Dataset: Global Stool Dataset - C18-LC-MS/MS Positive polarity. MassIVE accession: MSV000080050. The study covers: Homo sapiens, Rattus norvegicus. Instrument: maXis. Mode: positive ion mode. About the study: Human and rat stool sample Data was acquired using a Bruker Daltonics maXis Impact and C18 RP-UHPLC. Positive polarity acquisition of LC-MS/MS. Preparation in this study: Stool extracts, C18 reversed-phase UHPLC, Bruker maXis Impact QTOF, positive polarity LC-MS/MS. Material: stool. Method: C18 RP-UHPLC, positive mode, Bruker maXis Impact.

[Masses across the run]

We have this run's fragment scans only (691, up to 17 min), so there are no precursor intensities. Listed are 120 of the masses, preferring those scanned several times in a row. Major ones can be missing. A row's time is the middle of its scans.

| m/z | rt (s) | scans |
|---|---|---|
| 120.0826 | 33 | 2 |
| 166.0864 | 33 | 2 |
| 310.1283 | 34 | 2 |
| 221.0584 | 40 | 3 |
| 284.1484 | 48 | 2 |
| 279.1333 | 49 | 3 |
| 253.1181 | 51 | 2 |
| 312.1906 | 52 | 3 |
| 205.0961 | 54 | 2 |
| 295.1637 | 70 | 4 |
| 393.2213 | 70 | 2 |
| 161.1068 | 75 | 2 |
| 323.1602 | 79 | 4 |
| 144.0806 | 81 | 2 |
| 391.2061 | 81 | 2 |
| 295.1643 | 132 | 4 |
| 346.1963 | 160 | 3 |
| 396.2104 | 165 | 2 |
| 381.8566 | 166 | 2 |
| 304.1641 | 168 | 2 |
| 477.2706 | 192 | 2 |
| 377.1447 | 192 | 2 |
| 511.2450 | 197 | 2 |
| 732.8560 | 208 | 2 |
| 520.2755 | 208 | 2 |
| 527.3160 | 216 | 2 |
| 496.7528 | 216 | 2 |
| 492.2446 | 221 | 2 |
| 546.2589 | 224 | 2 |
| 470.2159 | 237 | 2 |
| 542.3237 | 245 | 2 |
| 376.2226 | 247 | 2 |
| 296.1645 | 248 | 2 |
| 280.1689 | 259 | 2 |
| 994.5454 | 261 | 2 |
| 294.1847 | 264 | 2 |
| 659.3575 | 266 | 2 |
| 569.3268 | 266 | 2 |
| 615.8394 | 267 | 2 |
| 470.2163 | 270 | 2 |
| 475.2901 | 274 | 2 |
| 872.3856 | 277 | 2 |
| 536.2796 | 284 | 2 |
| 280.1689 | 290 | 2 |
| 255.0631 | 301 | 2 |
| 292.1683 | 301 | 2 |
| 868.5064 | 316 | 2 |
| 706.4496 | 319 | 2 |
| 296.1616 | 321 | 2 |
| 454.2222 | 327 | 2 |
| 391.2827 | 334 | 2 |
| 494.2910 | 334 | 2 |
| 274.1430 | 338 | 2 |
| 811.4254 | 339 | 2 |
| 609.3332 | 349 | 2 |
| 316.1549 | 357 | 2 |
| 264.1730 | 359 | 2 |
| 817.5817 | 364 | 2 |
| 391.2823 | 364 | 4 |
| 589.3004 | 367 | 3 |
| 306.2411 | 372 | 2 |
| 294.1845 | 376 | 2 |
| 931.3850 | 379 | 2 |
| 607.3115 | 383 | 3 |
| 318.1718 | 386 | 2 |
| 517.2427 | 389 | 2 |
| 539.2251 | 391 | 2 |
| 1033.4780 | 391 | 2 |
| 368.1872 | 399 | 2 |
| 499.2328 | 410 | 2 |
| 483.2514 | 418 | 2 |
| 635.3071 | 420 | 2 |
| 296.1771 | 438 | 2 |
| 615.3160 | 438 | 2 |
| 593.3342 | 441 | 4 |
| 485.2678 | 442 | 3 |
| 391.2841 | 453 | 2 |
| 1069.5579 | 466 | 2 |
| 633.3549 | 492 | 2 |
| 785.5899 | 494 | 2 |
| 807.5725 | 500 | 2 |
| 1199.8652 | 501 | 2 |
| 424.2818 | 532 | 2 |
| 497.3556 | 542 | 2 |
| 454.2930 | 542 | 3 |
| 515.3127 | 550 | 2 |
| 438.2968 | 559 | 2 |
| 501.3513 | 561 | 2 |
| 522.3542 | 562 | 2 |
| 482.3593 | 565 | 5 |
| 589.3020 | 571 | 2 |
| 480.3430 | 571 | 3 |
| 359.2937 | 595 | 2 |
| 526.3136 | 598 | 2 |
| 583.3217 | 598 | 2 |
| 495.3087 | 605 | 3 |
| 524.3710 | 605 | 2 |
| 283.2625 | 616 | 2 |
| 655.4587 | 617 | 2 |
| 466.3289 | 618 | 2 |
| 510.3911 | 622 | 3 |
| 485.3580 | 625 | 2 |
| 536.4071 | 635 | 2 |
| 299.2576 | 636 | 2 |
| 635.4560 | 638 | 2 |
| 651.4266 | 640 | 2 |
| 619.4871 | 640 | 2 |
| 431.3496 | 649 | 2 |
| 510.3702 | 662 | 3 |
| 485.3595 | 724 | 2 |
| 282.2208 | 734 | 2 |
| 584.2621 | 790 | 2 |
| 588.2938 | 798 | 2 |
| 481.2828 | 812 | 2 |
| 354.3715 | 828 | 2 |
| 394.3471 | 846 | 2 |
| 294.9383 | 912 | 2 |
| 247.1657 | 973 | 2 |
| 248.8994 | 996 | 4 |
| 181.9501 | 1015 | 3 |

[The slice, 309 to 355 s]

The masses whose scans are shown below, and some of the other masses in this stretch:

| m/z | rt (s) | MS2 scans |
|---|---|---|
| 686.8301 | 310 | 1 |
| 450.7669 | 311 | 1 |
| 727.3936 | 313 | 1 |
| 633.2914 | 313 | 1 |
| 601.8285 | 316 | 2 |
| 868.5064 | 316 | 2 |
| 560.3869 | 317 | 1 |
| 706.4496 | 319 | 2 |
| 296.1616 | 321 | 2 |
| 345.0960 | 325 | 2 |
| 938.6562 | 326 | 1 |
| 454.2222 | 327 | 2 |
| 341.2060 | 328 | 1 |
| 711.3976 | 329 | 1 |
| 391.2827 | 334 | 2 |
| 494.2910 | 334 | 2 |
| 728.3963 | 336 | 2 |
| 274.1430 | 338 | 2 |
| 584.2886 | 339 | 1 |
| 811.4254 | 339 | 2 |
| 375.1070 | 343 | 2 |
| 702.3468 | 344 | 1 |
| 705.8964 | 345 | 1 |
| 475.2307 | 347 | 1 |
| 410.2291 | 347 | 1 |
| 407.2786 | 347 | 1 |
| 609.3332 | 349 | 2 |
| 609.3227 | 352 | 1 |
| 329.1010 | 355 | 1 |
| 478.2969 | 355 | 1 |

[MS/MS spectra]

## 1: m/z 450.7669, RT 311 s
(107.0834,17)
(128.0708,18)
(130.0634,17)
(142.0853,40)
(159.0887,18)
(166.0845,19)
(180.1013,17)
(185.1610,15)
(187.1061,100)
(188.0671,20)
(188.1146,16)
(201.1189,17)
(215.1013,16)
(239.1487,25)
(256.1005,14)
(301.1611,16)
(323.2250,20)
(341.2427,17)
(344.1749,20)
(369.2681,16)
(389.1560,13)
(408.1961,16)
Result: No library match. No formula scored well. Low-mass fragments fit 128.0708 C6H10NO2+.

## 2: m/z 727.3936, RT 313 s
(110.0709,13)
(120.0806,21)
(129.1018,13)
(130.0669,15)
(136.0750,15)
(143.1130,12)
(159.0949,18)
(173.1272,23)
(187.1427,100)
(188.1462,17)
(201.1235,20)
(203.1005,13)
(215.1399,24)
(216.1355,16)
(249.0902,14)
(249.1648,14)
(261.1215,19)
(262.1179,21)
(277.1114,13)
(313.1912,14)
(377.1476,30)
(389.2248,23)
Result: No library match. No formula scored well. Low-mass fragments fit 120.0806 C8H10N+.

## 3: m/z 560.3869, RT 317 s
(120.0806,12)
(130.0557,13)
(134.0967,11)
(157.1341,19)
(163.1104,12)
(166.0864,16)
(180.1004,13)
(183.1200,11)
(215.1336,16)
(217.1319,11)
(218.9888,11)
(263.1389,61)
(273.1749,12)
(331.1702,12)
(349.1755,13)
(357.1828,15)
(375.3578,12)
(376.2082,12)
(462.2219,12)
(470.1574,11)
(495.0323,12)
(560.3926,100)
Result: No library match. No formula scored well. Low-mass fragments fit 134.0967 C9H12N+, 120.0806 C8H10N+.

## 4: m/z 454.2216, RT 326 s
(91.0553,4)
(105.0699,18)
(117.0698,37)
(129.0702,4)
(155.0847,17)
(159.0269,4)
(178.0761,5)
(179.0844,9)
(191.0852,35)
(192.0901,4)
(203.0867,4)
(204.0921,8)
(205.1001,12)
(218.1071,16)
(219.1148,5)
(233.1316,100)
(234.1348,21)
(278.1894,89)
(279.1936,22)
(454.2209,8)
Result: [M+H]+ of C26H31NO6, probably C[N+](C)(CCC=C1c2ccccc2CCc2ccccc21)C1OC(C(=O)[O-])C(O)C(O)C1O. Confidence 0.76.
Chance of each structure for C26H31NO6 [M+H]+:
  C[N+](C)(CCC=C1c2ccccc2CCc2ccccc21)C1OC(C(=O)[O-])C(O)C(O)C1O 76%
  other 24%
Peak formulas, by exact mass:
  454.2209: precursor
  278.1894: C20H24N+
  233.1316: C18H17+ from *CCC=C1c2ccccc2CCc2ccccc21
  219.1148: C17H15+ from *CC=C1c2ccccc2CCc2ccccc21
  218.1071: C17H14+•
  205.1001: C16H13+ from *C=C1c2ccccc2CCc2ccccc21
  191.0852: C15H11+
  179.0844: C14H11+
  155.0847: C12H11+
  117.0698: C9H9+
  105.0699: C8H9+

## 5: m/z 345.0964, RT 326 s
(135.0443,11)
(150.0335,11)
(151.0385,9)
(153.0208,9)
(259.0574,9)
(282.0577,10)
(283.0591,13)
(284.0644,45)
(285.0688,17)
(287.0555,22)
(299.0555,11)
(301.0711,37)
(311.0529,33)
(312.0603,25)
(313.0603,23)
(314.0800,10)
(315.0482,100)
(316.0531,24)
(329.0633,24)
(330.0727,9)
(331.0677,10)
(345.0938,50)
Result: Likely formula C18H16O7 ([M+H]+, ion C18H17O7+). Confidence 0.99. Likely class: Flavonoids.
Peak formulas, by exact mass:
  345.0938: precursor
  329.0633: C17H13O7+ (loss of CH4)
  315.0482: C16H11O7+ (loss of C2H6)
  312.0603: C17H12O6+•
  311.0529: C17H11O6+
  301.0711: C16H13O6+ (loss of C2H4O)
  299.0555: C16H11O6+ (loss of C2H6O)
  287.0555: C15H11O6+ (loss of C3H6O)
  283.0591: C16H11O5+ (loss of C2H6O2)
  259.0574: C14H11O5+ (loss of C4H6O2)
  151.0385: C8H7O3+
  135.0443: C8H7O2+

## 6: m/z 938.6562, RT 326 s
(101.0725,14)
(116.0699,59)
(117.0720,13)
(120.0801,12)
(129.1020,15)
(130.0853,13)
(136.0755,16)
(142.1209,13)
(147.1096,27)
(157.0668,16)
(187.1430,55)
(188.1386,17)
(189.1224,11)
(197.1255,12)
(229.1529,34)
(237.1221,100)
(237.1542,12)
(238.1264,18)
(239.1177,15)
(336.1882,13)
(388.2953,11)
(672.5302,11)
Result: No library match. No formula scored well. Low-mass fragments fit 120.0801 C8H10N+, 116.0699 C5H10NO2+.

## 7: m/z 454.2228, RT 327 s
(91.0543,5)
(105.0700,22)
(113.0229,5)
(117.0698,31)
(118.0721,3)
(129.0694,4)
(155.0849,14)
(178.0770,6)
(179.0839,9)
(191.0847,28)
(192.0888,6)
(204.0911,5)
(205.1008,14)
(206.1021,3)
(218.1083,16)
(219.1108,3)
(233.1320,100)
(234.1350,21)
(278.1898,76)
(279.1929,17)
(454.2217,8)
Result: [M+H]+ of C26H31NO6, probably C[N+](C)(CCC=C1c2ccccc2CCc2ccccc21)C1OC(C(=O)[O-])C(O)C(O)C1O. Confidence 0.76.
Chance of each structure for C26H31NO6 [M+H]+:
  C[N+](C)(CCC=C1c2ccccc2CCc2ccccc21)C1OC(C(=O)[O-])C(O)C(O)C1O 76%
  other 24%
Peak formulas, by exact mass:
  454.2217: precursor
  278.1898: C20H24N+
  233.1320: C18H17+ from *CCC=C1c2ccccc2CCc2ccccc21
  218.1083: C17H14+•
  205.1008: C16H13+ from *C=C1c2ccccc2CCc2ccccc21
  191.0847: C15H11+
  179.0839: C14H11+
  155.0849: C12H11+
  117.0698: C9H9+
  113.0229: C5H5O3+
  105.0700: C8H9+
  91.0543: C7H7+ benzyl/tropylium

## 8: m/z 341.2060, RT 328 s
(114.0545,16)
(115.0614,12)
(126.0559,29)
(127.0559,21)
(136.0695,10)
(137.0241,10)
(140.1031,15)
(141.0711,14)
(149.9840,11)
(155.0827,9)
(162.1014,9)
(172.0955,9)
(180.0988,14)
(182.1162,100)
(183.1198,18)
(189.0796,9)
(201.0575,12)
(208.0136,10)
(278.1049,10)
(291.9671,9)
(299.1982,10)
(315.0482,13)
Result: Tentative composition C17H29N2O5+.

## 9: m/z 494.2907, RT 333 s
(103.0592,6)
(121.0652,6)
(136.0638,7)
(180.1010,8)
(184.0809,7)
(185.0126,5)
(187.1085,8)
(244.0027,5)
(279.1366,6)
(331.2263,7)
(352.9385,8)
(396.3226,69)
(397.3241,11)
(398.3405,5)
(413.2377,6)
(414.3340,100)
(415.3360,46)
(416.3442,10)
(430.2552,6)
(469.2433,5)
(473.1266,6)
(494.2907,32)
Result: Likely formula C27H43NO5S ([M+H]+, ion C27H44NO5S+). This scan alone may not settle the call. Confidence 0.76.
Peak formulas, by exact mass:
  494.2907: precursor
  430.2552: C25H36NO5+
  414.3340: C27H44NO2+ (loss of SO3)
  398.3405: C27H44NO+ (loss of O4S)
  396.3226: C27H42NO+ (loss of H2O4S)
  331.2263: C21H31O3+
  180.1010: C10H14NO2+
  121.0652: C8H9O+

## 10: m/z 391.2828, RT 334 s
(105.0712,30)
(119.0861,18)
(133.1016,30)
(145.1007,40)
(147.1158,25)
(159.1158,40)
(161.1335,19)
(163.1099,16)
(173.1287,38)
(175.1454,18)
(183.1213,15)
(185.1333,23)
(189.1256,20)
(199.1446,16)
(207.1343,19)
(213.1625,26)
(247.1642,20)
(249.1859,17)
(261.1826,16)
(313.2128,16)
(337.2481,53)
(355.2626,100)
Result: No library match. No formula scored well. Mass differences fit 2 H2O to 355.2626. Low-mass fragments fit 159.1158 C12H15+, 147.1158 C11H15+, 145.1007 C11H13+, 133.1016 C10H13+, 119.0861 C9H11+.

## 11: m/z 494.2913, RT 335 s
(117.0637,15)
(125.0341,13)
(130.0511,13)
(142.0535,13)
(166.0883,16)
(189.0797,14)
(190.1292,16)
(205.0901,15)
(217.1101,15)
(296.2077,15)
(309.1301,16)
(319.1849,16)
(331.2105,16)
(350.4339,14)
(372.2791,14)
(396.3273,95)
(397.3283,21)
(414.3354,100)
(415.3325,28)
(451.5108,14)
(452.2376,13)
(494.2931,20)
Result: Tentative composition C27H44NO5S+. This scan alone may not settle the call.

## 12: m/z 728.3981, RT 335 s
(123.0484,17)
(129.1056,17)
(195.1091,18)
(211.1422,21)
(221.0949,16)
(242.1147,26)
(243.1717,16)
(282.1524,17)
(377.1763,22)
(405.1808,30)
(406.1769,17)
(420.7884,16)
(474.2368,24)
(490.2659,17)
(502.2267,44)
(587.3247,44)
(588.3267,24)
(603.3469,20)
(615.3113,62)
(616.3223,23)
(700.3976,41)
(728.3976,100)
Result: Tentative composition C36H54N7O9+. Confidence 0.59.
Chance of each structure for C36H53N7O9 [M+H]+:
  CC(C)CC1NC(=O)C(Cc2ccc(O)cc2)NC(=O)CNC(=O)C(CO)NC(=O)C2CCCN2C(=O)C2CCCN2C(=O)C(CC(C)C)NC1=O 15%
  Citrusin III, CC(C)CC1NC(=O)C2CCCN2C(=O)C(CO)NC(=O)CNC(=O)C(Cc2ccc(O)cc2)NC(=O)C2CCCN2C(=O)C(CC(C)C)NC1=O 11%
  other 74%
Peak formulas, by exact mass:
  728.3976: precursor
  700.3976: C35H54N7O8+ (loss of CO)
  588.3267: C31H46N3O8+
  474.2368: C28H32N3O4+
  406.1769: C23H24N3O4+
  405.1808: C24H25N2O4+
  242.1147: C11H12N7+
  221.0949: C16H13O+
  211.1422: C11H19N2O2+

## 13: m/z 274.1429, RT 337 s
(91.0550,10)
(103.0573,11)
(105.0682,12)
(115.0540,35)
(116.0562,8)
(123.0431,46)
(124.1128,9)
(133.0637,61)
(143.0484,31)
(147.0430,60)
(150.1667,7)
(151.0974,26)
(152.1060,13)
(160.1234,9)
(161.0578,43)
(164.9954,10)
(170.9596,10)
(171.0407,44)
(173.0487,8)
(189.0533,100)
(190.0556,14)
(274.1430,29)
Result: Tentatively O=C(C=CC=Cc1ccc(O)c(O)c1)N1CCCCC1 (C16H19NO3, [M+H]+). Confidence 0.61.
Chance of each structure for C16H19NO3 [M+H]+:
  O=C(C=CC=Cc1ccc(O)c(O)c1)N1CCCCC1 61%
  O=C(C=CC=Cc1cccc(O)c1O)N1CCCCC1 (in silico) 3%
  other 36%
Peak formulas, by exact mass:
  274.1430: precursor
  189.0533: C11H9O3+ (loss of C5H11N)
  152.1060: C9H14NO+
  151.0974: C9H13NO+•
  147.0430: C9H7O2+
  143.0484: C10H7O+
  133.0637: C9H9O+
  123.0431: C7H7O2+
  115.0540: C9H7+
  91.0550: C7H7+

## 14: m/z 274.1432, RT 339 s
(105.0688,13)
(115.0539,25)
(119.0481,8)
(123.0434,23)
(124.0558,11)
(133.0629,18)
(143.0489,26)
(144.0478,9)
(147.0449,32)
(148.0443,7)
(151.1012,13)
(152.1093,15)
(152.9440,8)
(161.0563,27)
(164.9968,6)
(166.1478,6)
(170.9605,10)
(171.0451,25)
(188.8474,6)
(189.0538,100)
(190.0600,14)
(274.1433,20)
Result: Ion formula C16H20NO3+; adduct and structure open. This scan alone may not settle the call. Confidence 0.97.
Peak formulas, by exact mass:
  274.1433: precursor
  189.0538: C11H9O3+ (loss of C5H11N)
  143.0489: C10H7O+
  123.0434: C7H7O2+
  119.0481: C8H7O+
  115.0539: C9H7+
  105.0688: C8H9+

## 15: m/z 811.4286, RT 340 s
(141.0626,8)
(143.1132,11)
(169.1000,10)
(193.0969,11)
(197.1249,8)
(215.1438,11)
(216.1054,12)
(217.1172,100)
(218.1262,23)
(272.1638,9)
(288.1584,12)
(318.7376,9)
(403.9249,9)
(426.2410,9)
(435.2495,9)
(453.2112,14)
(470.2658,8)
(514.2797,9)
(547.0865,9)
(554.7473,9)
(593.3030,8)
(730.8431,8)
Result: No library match. No formula scored well. Low-mass fragments fit 169.1000 C13H13+.

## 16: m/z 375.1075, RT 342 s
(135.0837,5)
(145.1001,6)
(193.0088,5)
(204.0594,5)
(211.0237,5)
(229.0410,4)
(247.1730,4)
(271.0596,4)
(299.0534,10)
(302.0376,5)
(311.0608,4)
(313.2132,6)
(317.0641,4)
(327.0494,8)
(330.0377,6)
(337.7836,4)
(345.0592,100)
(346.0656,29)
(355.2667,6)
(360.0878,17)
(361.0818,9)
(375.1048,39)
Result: Likely formula C19H18O8 ([M+H]+, ion C19H19O8+). Confidence 0.82. Likely class: Flavonoids.
Peak formulas, by exact mass:
  375.1048: precursor
  346.0656: C17H14O8+•
  345.0592: C17H13O8+ (loss of C2H6)
  327.0494: C17H11O7+
  317.0641: C16H13O7+ (loss of C3H6O)
  299.0534: C16H11O6+ (loss of C3H8O2)
  271.0596: C15H11O5+
  211.0237: C9H7O6+
  145.1001: C11H13+

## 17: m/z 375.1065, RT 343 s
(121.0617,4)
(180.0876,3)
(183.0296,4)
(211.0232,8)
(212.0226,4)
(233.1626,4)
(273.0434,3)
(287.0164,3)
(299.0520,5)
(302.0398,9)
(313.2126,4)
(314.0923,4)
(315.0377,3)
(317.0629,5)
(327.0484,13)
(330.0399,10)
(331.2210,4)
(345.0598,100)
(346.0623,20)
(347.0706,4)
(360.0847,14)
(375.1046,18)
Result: Likely formula C19H18O8 ([M+H]+, ion C19H19O8+). Confidence 0.87. Likely class: Flavonoids.
Peak formulas, by exact mass:
  375.1046: precursor
  360.0847: C18H16O8+•
  345.0598: C17H13O8+ (loss of C2H6)
  327.0484: C17H11O7+
  317.0629: C16H13O7+ (loss of C3H6O)
  299.0520: C16H11O6+ (loss of C3H8O2)
  211.0232: C9H7O6+

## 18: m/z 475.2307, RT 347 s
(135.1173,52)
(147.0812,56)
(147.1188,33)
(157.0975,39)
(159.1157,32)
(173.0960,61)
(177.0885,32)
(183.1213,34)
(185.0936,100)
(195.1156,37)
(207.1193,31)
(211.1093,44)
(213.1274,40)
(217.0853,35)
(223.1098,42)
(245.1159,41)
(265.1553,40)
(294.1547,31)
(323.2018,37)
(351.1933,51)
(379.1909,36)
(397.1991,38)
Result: Tentative composition C26H35O8+.

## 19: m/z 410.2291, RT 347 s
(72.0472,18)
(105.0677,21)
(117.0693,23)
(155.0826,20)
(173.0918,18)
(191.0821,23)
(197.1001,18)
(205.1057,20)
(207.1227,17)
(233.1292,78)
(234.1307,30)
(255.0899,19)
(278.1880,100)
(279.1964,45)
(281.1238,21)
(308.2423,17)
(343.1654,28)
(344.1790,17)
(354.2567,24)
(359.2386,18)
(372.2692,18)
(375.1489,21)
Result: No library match. No formula scored well. Mass differences fit C5H8O4 to 278.1880. Low-mass fragments fit 117.0693 C9H9+.

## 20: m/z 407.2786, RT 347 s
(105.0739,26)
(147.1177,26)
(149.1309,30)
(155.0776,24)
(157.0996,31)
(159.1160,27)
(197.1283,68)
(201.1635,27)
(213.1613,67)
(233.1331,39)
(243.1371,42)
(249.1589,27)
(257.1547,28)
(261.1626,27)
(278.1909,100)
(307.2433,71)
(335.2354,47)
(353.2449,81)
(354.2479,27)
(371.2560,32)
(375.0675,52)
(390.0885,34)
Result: Ion formula C24H39O5+; adduct and structure open. Much of the strong signal is not assigned to this ion.

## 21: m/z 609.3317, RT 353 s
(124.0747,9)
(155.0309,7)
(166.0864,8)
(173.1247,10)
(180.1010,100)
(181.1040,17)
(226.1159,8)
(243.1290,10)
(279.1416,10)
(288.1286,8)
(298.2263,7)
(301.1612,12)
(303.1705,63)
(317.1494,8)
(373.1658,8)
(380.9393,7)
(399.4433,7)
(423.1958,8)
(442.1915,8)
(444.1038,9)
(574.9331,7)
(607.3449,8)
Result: Tentative composition C33H45N4O7+. This scan alone may not settle the call. Confidence 0.59.
Chance of each structure for C33H44N4O7 [M+H]+:
  CCC1=C(C)C(Cc2[nH]c(Cc3[nH]c(CC4NC(=O)C(C)=C4CCO)c(C)c3CCC(=O)O)c(CCC(=O)O)c2C)NC1=O 16%
  other 84%
Peak formulas, by exact mass:
  317.1494: C17H21N2O4+
  303.1705: C17H23N2O3+
  298.2263: C19H28N3+
  279.1416: C12H23O7+
  243.1290: C6H19N4O6+
  180.1010: C10H14NO2+
  166.0864: C9H12NO2+
  124.0747: C7H10NO+

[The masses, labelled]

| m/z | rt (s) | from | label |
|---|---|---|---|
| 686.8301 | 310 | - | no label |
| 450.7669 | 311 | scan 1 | no label |
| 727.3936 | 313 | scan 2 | no label |
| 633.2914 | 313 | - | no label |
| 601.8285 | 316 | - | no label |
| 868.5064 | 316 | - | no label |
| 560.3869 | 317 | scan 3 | no label |
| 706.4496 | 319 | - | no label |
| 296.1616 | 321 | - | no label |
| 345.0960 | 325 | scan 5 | probably C18H16O7 [M+H]+ |
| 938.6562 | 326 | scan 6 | no label |
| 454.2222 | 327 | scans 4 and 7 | likely C[N+](C)(CCC=C1c2ccccc2CCc2ccccc21)C1OC(C(=O)[O-])C(O)C(O)C1O, C26H31NO6 [M+H]+ |
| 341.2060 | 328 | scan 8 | tentatively C17H29N2O5+ |
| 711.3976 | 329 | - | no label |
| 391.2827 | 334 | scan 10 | no label |
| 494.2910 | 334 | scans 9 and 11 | probably C27H43NO5S [M+H]+ |
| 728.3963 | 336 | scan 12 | tentatively C36H54N7O9+ |
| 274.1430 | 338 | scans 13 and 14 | tentatively O=C(C=CC=Cc1ccc(O)c(O)c1)N1CCCCC1, C16H19NO3 [M+H]+ |
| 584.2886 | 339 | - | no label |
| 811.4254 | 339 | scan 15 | no label |
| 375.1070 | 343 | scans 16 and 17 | probably C19H18O8 [M+H]+ |
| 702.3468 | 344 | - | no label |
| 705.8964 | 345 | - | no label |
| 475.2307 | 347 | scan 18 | tentatively C26H35O8+ |
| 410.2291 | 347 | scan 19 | no label |
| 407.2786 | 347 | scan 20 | probably C24H39O5+ (the spectrum may be mixed) |
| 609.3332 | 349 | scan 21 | tentatively C33H45N4O7+ |
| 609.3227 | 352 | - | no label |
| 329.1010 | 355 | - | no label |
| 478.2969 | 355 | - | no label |